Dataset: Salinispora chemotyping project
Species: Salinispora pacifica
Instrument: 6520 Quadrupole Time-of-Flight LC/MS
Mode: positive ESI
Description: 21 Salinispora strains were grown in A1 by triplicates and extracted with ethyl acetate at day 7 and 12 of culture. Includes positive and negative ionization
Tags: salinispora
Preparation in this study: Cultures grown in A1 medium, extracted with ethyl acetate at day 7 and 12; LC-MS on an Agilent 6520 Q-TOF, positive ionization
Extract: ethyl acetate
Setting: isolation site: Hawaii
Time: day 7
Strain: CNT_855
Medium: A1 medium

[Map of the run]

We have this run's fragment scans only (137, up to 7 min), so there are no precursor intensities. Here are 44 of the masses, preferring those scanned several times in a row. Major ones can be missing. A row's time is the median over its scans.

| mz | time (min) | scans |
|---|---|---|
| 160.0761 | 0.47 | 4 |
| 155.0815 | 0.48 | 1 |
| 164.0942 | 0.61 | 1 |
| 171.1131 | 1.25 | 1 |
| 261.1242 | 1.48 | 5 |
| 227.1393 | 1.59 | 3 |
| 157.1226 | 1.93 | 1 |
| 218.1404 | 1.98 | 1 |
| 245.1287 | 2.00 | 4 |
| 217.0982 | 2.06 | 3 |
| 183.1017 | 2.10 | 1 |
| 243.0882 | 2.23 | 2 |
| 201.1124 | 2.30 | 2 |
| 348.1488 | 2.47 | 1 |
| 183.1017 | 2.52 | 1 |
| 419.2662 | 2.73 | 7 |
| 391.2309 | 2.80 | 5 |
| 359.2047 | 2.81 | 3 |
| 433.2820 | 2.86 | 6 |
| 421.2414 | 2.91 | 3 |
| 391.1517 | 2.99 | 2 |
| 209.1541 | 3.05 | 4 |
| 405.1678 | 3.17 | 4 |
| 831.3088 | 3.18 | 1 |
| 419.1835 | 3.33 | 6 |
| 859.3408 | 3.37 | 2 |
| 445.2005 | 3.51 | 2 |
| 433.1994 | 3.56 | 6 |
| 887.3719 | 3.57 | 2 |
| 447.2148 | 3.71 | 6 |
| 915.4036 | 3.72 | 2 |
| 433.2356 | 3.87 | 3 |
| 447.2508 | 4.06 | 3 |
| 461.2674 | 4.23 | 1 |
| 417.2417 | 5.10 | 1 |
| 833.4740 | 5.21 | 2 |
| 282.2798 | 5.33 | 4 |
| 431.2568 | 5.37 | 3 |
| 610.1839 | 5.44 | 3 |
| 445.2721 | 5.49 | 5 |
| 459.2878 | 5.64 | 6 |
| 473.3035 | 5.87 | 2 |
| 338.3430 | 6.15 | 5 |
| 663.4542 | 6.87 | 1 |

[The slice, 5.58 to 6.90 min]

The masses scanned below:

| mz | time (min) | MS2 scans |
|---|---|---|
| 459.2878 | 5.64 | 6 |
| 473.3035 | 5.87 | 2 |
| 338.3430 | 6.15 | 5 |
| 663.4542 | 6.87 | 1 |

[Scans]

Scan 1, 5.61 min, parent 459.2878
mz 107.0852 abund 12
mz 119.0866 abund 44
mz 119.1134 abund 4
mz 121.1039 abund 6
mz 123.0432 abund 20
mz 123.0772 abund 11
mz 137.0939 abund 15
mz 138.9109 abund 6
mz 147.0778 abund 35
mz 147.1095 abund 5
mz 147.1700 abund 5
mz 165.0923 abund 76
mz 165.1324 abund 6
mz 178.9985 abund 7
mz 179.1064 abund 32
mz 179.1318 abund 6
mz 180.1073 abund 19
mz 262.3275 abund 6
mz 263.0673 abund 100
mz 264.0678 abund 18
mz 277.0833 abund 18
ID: Ion formula probably C24H44O6P+. A better scan would help confirm this.

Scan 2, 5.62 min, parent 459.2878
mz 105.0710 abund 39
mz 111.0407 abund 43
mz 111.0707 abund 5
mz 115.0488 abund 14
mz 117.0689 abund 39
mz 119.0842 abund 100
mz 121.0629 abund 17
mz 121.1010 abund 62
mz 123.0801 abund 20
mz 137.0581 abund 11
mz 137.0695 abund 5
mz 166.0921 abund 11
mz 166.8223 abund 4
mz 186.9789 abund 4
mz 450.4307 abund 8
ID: Ion C24H44O6P+, likely [M+H]+ of C24H43O6P; structure open. A better scan would help confirm this.
Assigned peaks: 117.0689 = C9H9+; 119.0842 = C9H11+; 121.1010 = C9H13+; 123.0801 = C8H11O+; 186.9789 = C6H4O5P+
Possible structures for C24H43O6P [M+H]+ (probability): Salinipostin D, CCCCCCCCCCCCCCOP1(=O)OCC2COC(=O)C2=C(CC(C)C)O1 0.22; Salinipostin B, CCCCCCCCCCCCCCOP1(=O)OCC2COC(=O)C2=C(CCCC)O1 0.16; not listed 0.62

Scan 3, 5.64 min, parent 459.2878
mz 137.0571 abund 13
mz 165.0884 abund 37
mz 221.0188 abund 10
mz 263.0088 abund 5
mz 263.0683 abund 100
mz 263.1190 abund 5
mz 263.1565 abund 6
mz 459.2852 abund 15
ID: Ion formula probably C24H44O6P+. Class: Lactones.
Assigned peaks: 263.0683 = C10H16O6P+; 459.2852 = precursor
Possible structures for C24H43O6P [M+H]+ (probability): Salinipostin D, CCCCCCCCCCCCCCOP1(=O)OCC2COC(=O)C2=C(CC(C)C)O1 0.34; Salinipostin B, CCCCCCCCCCCCCCOP1(=O)OCC2COC(=O)C2=C(CCCC)O1 0.17; not listed 0.49

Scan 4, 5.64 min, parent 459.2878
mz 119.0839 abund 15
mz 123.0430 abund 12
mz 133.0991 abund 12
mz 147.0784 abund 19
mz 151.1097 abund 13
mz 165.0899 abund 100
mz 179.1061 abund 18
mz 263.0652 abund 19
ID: Ion C24H44O6P+, likely [M+H]+ of C24H43O6P; structure open. A better scan would help confirm this.
Assigned peaks: 123.0430 = C7H7O2+; 165.0899 = C10H13O2+; 179.1061 = C11H15O2+
Possible structures for C24H43O6P [M+H]+ (probability): Salinipostin D, CCCCCCCCCCCCCCOP1(=O)OCC2COC(=O)C2=C(CC(C)C)O1 0.22; Salinipostin B, CCCCCCCCCCCCCCOP1(=O)OCC2COC(=O)C2=C(CCCC)O1 0.16; not listed 0.62

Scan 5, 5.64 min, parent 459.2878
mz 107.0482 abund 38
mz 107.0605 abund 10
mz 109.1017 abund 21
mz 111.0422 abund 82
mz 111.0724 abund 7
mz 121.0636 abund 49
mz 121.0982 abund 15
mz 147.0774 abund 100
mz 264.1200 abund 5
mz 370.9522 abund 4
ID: Ion formula probably C24H44O6P+. A better scan would help confirm this.

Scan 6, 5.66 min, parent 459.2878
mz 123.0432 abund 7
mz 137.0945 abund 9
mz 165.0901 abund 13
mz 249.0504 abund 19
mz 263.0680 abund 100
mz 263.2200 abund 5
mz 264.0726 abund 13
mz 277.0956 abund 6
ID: Ion formula probably C24H44O6P+.
Assigned peaks: 123.0432 = C7H7O2+; 165.0901 = C10H13O2+; 249.0504 = C9H14O6P+; 263.0680 = C10H16O6P+
Possible structures for C24H43O6P [M+H]+ (probability): Salinipostin B, CCCCCCCCCCCCCCOP1(=O)OCC2COC(=O)C2=C(CCCC)O1 0.11; Salinipostin D, CCCCCCCCCCCCCCOP1(=O)OCC2COC(=O)C2=C(CC(C)C)O1 0.09; not listed 0.80

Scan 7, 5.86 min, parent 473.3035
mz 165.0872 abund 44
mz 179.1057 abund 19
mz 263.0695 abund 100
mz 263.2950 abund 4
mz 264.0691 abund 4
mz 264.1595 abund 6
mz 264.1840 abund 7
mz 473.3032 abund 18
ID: Ion formula probably C25H46O6P+. A better scan would help confirm this.

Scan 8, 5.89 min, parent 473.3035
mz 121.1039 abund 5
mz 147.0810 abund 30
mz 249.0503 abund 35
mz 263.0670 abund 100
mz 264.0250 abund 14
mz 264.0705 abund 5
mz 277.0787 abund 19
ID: Ion formula probably C25H46O6P+.
Assigned peaks: 147.0810 = C10H11O+; 249.0503 = C9H14O6P+; 263.0670 = C10H16O6P+
Possible structures for C25H45O6P [M+H]+ (probability): Salinipostin A, CCCCCCCCCCCCCCCOP1(=O)OCC2COC(=O)C2=C(CCCC)O1 0.38; Cyclipostin T, CCCCCCCCCCCCCCCCOP1(=O)OCC2COC(=O)C2=C(CCC)O1 0.07; not listed 0.55

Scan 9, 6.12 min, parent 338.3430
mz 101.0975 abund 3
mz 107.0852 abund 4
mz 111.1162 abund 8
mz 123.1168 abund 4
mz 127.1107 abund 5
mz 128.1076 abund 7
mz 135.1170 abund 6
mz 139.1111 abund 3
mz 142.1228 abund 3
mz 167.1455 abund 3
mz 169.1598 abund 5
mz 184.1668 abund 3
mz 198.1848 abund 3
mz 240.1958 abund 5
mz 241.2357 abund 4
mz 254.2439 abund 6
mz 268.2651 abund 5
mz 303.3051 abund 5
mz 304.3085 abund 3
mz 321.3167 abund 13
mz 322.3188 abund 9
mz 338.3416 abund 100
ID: A weak lead: FA 22:1 amide, C22H43NO, [M+H]+.
Assigned peaks: 107.0852 = C8H11+; 111.1162 = C8H15+; 123.1168 = C9H15+; 127.1107 = C8H15O+; 128.1076 = C7H14NO+; 135.1170 = C10H15+; 139.1111 = C9H15O+; 142.1228 = C8H16NO+; 198.1848 = C12H24NO+; 303.3051 = C22H39+ (H2O + NH3 lost); 321.3167 = C22H41O+ (NH3 lost); 338.3416 = precursor

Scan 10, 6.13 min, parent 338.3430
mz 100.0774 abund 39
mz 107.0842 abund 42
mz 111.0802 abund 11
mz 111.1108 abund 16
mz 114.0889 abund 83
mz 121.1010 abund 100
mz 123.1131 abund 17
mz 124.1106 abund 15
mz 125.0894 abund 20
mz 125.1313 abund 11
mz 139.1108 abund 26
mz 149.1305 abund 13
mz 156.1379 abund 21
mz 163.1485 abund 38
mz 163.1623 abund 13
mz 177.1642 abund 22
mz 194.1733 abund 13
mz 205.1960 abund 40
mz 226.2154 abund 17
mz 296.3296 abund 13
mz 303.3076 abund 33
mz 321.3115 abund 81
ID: Ion C22H44NO+, likely [M+H]+ of C22H43NO; structure open.

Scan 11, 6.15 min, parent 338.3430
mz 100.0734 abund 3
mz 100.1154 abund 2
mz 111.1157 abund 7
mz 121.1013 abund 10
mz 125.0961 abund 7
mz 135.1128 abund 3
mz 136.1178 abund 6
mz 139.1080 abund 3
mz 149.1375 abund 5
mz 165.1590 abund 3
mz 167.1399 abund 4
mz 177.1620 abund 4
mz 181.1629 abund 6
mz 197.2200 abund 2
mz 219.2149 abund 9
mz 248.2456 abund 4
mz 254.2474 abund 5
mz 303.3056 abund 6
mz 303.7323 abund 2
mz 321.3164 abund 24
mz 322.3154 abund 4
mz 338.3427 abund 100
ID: Probably FA 22:1 amide, C22H43NO, as [M+H]+.
Assigned peaks: 111.1157 = C8H15+; 121.1013 = C9H13+; 125.0961 = C8H13O+; 254.2474 = C16H32NO+ (C6H12 lost); 303.3056 = C22H39+ (H2O + NH3 lost); 321.3164 = C22H41O+ (NH3 lost); 338.3427 = precursor

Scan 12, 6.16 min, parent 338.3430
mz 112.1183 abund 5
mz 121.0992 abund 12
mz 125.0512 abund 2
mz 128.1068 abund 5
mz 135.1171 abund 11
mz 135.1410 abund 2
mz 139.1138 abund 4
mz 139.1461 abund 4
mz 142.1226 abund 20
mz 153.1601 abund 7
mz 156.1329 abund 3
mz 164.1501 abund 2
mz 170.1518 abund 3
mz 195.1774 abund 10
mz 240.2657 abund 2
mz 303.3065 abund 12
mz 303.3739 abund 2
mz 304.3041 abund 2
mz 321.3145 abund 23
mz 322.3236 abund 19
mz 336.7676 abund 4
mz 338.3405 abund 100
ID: Probably FA 22:1 amide, C22H43NO, as [M+H]+.
Assigned peaks: 128.1068 = C7H14NO+; 135.1171 = C10H15+; 142.1226 = C8H16NO+; 321.3145 = C22H41O+ (NH3 lost); 338.3405 = precursor

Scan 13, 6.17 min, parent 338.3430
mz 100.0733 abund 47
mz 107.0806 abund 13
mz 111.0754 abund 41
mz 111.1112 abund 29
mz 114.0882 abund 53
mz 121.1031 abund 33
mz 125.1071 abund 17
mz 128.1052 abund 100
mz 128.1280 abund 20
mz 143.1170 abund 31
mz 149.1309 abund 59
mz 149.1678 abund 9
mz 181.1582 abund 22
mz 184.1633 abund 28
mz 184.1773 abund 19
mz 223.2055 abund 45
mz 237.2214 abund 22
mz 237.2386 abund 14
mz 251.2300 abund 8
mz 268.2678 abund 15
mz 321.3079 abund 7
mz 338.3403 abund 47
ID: Ion formula probably C22H44NO+. Some main peaks are unassigned, so the spectrum may be mixed.

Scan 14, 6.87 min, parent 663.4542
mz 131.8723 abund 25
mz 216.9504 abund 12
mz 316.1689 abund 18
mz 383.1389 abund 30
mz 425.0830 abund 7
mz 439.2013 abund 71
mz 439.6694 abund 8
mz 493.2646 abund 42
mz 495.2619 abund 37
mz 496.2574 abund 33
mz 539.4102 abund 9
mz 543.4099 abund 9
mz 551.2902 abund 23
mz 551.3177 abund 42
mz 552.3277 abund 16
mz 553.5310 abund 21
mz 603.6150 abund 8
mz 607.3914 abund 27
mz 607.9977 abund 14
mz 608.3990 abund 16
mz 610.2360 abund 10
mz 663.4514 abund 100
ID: Ion C42H64O4P+, likely [M+H]+ of C42H63O4P; structure open.

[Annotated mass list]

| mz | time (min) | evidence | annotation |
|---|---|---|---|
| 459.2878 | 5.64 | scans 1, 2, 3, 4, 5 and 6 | probably C24H43O6P [M+H]+ |
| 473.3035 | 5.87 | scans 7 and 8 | tentatively C25H46O6P+ |
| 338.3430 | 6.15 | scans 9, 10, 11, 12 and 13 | likely FA 22:1 amide, C22H43NO [M+H]+, usually a lab contaminant |
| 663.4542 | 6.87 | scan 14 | probably C42H63O4P [M+H]+ |